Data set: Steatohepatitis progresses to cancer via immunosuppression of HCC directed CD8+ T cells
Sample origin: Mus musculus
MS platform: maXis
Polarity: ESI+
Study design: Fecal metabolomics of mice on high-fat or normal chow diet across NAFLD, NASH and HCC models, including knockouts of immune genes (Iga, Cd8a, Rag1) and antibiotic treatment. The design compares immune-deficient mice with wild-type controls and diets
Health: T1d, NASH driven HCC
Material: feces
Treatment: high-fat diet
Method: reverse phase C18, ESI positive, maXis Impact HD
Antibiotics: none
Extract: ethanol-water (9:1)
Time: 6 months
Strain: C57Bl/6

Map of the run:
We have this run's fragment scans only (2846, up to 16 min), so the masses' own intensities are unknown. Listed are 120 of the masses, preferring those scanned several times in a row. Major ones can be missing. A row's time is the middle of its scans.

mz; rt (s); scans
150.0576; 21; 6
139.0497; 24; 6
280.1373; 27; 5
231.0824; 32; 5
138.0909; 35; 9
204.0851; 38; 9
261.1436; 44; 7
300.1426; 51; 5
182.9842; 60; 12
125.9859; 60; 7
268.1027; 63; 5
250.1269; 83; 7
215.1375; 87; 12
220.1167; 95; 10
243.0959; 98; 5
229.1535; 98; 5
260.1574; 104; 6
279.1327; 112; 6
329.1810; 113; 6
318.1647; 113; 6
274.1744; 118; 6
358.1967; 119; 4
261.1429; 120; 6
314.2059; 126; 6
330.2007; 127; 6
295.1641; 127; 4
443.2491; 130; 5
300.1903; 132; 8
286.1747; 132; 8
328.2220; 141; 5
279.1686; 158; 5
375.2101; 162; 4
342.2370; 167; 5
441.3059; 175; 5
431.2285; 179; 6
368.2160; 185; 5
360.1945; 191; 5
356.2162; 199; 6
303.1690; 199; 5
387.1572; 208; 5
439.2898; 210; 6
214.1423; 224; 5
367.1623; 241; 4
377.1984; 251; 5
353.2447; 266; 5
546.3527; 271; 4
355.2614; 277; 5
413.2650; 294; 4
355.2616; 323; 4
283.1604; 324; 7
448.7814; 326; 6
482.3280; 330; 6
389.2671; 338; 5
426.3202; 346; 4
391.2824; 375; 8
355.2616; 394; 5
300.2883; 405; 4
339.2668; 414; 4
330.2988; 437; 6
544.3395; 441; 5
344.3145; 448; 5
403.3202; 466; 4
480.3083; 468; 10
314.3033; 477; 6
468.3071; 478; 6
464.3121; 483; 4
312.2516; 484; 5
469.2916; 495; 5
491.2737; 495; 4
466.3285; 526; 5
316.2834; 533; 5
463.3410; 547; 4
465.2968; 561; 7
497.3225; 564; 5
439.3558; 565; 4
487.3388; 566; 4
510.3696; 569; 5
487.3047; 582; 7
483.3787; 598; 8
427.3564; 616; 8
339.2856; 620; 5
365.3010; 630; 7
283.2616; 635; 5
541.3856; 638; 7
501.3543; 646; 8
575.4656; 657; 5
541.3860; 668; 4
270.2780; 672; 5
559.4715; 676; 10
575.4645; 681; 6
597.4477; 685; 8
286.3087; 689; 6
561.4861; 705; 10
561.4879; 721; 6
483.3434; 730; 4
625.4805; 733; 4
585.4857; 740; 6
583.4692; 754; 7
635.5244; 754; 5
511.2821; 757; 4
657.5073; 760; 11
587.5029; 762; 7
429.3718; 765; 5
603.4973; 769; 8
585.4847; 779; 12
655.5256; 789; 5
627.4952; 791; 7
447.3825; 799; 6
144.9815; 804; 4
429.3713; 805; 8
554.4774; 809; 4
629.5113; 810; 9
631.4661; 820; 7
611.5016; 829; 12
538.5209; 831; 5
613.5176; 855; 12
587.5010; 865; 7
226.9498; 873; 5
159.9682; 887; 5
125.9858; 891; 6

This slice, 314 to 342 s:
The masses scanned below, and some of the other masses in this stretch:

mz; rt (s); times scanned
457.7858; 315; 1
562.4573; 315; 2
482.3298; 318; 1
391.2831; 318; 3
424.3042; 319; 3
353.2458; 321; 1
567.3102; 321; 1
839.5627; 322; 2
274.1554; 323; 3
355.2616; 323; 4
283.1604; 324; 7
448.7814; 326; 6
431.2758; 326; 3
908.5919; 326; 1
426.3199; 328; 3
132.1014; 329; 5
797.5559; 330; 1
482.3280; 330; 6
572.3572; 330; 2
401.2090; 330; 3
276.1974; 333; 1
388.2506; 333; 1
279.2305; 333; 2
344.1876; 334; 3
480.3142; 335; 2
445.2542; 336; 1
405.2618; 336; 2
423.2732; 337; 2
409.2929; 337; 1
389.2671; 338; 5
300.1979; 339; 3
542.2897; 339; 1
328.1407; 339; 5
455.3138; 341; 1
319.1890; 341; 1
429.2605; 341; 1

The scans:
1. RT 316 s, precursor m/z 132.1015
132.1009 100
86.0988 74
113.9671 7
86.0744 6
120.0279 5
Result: Tentative composition C6H14NO2+. A better scan would help confirm this.

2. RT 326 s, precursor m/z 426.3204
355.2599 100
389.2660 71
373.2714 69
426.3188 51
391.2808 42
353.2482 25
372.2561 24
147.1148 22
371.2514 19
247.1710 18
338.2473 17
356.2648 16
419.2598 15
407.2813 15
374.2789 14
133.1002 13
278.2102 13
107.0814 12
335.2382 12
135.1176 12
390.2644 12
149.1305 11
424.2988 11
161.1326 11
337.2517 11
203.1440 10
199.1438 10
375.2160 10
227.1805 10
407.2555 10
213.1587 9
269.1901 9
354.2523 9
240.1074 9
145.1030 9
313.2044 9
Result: C24H44NO5+; most likely C24H40O5 as [M+NH4]+. No structure assigned.

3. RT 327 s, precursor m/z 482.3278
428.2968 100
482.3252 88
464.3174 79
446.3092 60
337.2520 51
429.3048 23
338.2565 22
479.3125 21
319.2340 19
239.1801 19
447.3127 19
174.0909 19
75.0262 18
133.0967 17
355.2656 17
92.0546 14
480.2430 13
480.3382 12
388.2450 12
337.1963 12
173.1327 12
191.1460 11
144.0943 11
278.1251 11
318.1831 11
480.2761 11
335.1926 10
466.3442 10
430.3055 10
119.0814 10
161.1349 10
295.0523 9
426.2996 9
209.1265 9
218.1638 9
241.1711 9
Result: Tentatively CSCCNC(=O)CCC(C)C1CCC2C3C(O)CC4CC(O)CCC4(C)C3CC(O)C12C or a related isomer (C27H47NO4S, [M+H]+). A better scan would help confirm this.
Peak assignments: 75.0262 C3H7S+; 161.1349 C9H21S+; 173.1327 C13H17+; 174.0909 C11H12NO+; 191.1460 C10H23OS+; 239.1801 C18H23+; 319.2340 C20H33NS+•; 335.1926 C19H29NO2S+•; 337.2520 C24H33O+; 355.2656 C21H39O2S+ (C6H9NO2 lost); 426.2996 C24H44NO3S+ (C3H4O lost); 428.2968 C27H42NOS+ (3 H2O lost); 446.3092 C27H44NO2S+ (2 H2O lost); 464.3174 C27H46NO3S+ (H2O lost); 482.3252 C27H48NO4S+ (precursor)
Possible structures for C27H47NO4S [M+H]+ (probability): CSCCNC(=O)CCC(C)C1CCC2C3C(O)CC4CC(O)CCC4(C)C3CC(O)C12C (37%); CSCCNC(=O)CCC(C)C1CCC2C3C(O)C(O)C4CC(O)CCC4(C)C3CCC12C (11%); none of these (52%)

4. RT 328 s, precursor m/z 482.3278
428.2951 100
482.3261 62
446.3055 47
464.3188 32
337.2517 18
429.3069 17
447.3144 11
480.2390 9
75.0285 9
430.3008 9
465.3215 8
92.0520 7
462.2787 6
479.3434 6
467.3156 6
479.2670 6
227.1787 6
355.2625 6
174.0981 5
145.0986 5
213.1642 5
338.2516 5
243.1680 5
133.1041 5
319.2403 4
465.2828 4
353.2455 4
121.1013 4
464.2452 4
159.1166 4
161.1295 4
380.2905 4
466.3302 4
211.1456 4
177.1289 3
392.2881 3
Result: Tentatively CSCCNC(=O)CCC(C)C1CCC2C3C(O)CC4CC(O)CCC4(C)C3CC(O)C12C or a related isomer (C27H47NO4S, [M+H]+). Class: Steroids and steroid derivatives.
Peak assignments: 92.0520 C3H10NS+; 133.1041 C7H17S+; 213.1642 C16H21+; 227.1787 C17H23+; 337.2517 C24H33O+; 338.2516 C20H36NOS+ (C7H12O3 lost); 355.2625 C24H35O2+; 428.2951 C27H42NOS+ (3 H2O lost); 429.3069 C27H43NOS+•; 446.3055 C27H44NO2S+ (2 H2O lost); 447.3144 C27H45NO2S+•; 464.3188 C27H46NO3S+ (H2O lost); 482.3261 C27H48NO4S+ (precursor)
Possible structures for C27H47NO4S [M+H]+ (probability): CSCCNC(=O)CCC(C)C1CCC2C3C(O)CC4CC(O)CCC4(C)C3CC(O)C12C (41%); CSCCNC(=O)CCC(C)C1CCC2C3C(O)C(O)C4CC(O)CCC4(C)C3CCC12C (12%); none of these (47%)

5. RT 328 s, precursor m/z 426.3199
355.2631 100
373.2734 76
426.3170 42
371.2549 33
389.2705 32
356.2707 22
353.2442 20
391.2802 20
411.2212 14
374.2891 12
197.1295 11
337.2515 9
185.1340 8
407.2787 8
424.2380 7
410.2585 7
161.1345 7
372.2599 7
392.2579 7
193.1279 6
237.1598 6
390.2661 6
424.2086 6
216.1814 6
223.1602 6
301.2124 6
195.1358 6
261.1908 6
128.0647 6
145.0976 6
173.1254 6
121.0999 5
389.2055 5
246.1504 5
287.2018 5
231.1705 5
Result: [M+NH4]+ of C24H40O5; probably cholic acid, CC(CCC(=O)O)C1CCC2C3C(O)CC4CC(O)CCC4(C)C3CC(O)C12C or a near isomer. Class: Steroids and steroid derivatives. A better scan would help confirm this.
Peak assignments: 121.0999 C9H13+; 337.2515 C24H33O+; 355.2631 C24H35O2+; 356.2707 C24H36O2+•; 373.2734 C24H37O3+ (2 H2O + NH3 lost); 374.2891 C20H40NO5+ (C4H4 lost); 426.3170 C24H44NO5+ (precursor)
Possible structures for C24H40O5 [M+NH4]+ (probability): cholic acid, CC(CCC(=O)O)C1CCC2C3C(O)CC4CC(O)CCC4(C)C3CC(O)C12C (26%); Muricholic acid, CC(CCC(=O)O)C1CCC2C3C(O)C(O)C4CC(O)CCC4(C)C3CCC12C (13%); none of these (61%)

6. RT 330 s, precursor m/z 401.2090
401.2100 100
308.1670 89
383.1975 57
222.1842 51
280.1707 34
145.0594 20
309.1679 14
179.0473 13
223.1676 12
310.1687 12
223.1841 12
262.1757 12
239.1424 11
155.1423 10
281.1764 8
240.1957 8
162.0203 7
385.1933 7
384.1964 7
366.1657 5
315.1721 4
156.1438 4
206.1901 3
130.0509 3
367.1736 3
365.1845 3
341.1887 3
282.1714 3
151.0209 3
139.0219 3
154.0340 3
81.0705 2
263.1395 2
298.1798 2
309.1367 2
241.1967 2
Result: C19H33N2O5S+; most likely C19H32N2O5S as [M+H]+. No structure assigned.
Peak assignments: 145.0594 C5H9N2O3+; 155.1423 C10H19O+; 222.1842 C14H24NO+ (C5H9NO4S lost); 223.1676 C14H23O2+ (C5H10N2O3S lost); 240.1957 C14H26NO2+ (C5H7NO3S lost); 280.1707 C16H26NOS+ (C3H7NO4 lost); 308.1670 C17H26NO2S+ (C2H7NO3 lost); 315.1721 C15H27N2O3S+ (C4H6O2 lost); 383.1975 C19H31N2O4S+ (H2O lost); 401.2100 C19H33N2O5S+ (precursor)

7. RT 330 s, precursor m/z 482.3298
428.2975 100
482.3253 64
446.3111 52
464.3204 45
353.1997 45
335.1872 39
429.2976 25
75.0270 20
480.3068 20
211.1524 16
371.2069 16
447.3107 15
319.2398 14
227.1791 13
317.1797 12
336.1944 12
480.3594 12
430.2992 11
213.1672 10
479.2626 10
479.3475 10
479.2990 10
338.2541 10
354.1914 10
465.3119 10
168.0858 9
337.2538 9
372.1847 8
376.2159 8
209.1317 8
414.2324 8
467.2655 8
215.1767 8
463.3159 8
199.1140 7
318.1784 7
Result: Composition C27H48NO4S+; not identified further. A better scan would help confirm this.

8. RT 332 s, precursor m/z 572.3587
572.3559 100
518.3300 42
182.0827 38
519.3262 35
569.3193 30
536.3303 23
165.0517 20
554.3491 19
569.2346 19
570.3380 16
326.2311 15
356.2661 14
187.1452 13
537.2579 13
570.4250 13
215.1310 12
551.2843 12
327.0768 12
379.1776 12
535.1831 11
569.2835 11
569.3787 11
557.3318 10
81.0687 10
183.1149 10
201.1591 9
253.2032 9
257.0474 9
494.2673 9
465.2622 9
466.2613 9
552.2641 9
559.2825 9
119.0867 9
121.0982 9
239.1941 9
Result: Composition C33H50NO7+; not identified further. A better scan would help confirm this.

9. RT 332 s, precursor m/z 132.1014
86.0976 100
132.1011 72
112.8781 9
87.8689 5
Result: Composition C6H14NO2+; not identified further. A better scan would help confirm this.

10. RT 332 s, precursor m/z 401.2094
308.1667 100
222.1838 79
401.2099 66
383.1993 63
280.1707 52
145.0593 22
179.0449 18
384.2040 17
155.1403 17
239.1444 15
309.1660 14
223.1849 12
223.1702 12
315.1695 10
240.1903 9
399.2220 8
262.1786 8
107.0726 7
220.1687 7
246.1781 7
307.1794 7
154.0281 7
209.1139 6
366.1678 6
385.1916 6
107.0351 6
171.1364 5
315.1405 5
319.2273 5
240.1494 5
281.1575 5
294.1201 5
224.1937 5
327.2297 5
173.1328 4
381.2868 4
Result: C19H33N2O5S+; most likely C19H32N2O5S as [M+H]+. No structure assigned.
Peak assignments: 145.0593 C5H9N2O3+; 171.1364 C10H19O2+; 173.1328 C13H17+; 179.0449 C8H7N2O3+; 209.1139 C7H17N2O5+ (C12H16S lost); 220.1687 C14H22NO+ (C5H11NO4S lost); 222.1838 C14H24NO+ (C5H9NO4S lost); 239.1444 C14H23OS+ (C5H10N2O4 lost); 262.1786 C16H24NO2+ (C3H9NO3S lost); 280.1707 C16H26NOS+ (C3H7NO4 lost); 281.1575 C16H25O2S+ (C3H8N2O3 lost); 308.1667 C17H26NO2S+ (C2H7NO3 lost); 315.1695 C18H23N2O3+; 383.1993 C19H31N2O4S+ (H2O lost); 401.2099 C19H33N2O5S+ (precursor)

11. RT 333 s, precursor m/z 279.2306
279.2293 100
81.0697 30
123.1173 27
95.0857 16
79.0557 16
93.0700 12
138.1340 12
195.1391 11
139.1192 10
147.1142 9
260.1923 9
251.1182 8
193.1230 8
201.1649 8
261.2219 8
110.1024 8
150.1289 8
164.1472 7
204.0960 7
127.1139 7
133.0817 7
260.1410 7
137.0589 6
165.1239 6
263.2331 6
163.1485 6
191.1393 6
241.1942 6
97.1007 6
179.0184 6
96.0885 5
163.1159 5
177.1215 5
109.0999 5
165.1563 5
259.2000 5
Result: Composition C18H31O2+; not identified further.

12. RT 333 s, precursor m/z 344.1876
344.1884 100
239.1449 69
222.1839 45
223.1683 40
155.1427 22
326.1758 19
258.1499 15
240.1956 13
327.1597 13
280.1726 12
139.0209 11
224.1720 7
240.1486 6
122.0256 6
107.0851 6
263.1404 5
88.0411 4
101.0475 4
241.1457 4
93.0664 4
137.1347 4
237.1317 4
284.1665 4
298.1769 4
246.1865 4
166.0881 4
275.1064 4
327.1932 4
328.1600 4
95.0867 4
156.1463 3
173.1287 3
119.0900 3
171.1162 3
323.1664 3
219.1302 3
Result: C17H30NO4S+; most likely C17H29NO4S as [M+H]+. No structure assigned.
Peak assignments: 107.0851 C8H11+; 122.0256 C3H8NO2S+; 139.0209 C7H7OS+; 155.1427 C10H19O+ (C7H11NO3S lost); 166.0881 C6H16NO2S+ (C11H14O2 lost); 171.1162 C13H15+; 222.1839 C14H24NO+ (C3H6O3S lost); 223.1683 C14H23O2+ (C3H7NO2S lost); 237.1317 C14H21OS+ (C3H9NO3 lost); 239.1449 C14H23OS+ (C3H7NO3 lost); 240.1956 C14H26NO2+ (C3H4O2S lost); 246.1865 C13H28NOS+ (C4H2O3 lost); 258.1499 C13H24NO2S+ (C4H6O2 lost); 280.1726 C16H26NOS+ (CH2O2 + H2O lost); 284.1665 C15H26NO2S+ (C2H4O2 lost); 326.1758 C17H28NO3S+ (H2O lost); 327.1597 C17H27O4S+ (NH3 lost); 344.1884 C17H30NO4S+ (precursor)

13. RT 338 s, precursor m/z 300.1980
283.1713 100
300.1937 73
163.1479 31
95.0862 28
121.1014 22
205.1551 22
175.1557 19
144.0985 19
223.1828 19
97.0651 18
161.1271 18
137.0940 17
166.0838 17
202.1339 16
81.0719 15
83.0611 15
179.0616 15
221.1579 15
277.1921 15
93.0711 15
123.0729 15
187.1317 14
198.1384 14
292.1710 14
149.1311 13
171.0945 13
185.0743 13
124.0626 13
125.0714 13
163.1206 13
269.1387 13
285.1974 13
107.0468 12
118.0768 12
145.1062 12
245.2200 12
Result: Tentative composition C16H30NO2S+. A better scan would help confirm this.

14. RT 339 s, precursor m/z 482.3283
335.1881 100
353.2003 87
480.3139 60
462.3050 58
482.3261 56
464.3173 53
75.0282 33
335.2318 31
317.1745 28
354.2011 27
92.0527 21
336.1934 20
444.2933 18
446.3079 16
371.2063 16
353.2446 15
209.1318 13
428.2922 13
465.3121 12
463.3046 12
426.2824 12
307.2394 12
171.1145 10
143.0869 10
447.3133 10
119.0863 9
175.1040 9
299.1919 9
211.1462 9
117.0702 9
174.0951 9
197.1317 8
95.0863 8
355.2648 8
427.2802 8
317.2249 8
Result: C27H48NO4S+; most likely C27H47NO4S as [M+H]+. No structure assigned.

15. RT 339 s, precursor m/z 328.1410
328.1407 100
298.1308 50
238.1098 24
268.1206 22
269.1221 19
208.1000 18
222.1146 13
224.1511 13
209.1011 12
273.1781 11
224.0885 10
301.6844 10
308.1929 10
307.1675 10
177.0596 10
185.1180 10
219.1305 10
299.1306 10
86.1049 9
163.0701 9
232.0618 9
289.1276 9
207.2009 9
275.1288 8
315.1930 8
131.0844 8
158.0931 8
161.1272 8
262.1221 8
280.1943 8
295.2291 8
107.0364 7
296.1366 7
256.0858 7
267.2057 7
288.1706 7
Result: Losses from the precursor: CH2O to 298.1308, C2H4O2 to 268.1206. No confident formula. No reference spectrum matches.

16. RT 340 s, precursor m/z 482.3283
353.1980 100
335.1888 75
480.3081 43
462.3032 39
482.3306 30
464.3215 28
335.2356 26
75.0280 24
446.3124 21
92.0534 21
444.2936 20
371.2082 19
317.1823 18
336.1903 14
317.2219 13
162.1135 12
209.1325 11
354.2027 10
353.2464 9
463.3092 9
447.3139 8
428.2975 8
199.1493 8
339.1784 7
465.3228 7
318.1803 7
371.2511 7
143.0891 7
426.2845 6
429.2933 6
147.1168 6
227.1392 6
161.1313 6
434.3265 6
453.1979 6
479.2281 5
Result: Composition C27H48NO4S+; not identified further. A better scan would help confirm this.

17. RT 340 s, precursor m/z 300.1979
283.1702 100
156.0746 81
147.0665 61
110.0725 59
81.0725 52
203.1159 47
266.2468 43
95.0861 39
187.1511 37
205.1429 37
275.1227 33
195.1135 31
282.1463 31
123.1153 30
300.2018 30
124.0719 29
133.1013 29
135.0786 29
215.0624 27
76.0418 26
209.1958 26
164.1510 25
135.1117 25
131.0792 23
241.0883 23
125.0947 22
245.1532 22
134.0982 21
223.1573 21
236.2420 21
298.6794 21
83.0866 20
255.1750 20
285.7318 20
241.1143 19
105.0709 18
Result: Tentative composition C16H30NO2S+. A better scan would help confirm this.

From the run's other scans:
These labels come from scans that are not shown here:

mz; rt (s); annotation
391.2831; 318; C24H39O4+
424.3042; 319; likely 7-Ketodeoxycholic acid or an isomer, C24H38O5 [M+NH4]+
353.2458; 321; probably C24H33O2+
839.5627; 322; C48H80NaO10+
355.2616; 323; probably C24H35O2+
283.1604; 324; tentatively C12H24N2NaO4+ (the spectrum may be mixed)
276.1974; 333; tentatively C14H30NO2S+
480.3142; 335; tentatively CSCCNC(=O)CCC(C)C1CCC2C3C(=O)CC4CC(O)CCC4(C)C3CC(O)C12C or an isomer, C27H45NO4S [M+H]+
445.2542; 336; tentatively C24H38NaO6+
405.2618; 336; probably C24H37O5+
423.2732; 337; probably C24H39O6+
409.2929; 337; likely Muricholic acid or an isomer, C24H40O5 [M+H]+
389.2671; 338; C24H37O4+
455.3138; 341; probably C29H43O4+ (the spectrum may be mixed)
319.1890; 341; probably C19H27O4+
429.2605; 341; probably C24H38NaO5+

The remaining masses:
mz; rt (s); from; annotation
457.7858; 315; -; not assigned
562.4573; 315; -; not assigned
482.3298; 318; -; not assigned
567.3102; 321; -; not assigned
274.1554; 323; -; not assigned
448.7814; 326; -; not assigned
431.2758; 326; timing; probably [M+Na]+ of the molecule that gives 426.3199 (likely cholic acid or an isomer)
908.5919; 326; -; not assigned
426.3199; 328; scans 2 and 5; likely cholic acid or an isomer, C24H40O5 [M+NH4]+
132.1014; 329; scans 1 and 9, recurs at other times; tentatively C6H14NO2+ (perhaps background, or a peak's tail)
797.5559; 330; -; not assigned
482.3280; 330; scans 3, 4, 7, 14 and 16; tentatively CSCCNC(=O)CCC(C)C1CCC2C3C(O)CC4CC(O)CCC4(C)C3CC(O)C12C or an isomer, C27H47NO4S [M+H]+
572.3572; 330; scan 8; probably C33H50NO7+
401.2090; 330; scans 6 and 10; probably C19H32N2O5S [M+H]+
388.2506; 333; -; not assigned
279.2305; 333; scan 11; probably C18H31O2+
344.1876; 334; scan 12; probably C17H29NO4S [M+H]+
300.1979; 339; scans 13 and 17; tentatively C16H30NO2S+
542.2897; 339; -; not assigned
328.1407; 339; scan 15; not assigned

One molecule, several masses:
- At 328 s, 2 masses probably come from one molecule, likely cholic acid or an isomer (C24H40O5): 426.3199 [M+NH4]+ and 431.2758 [M+Na]+.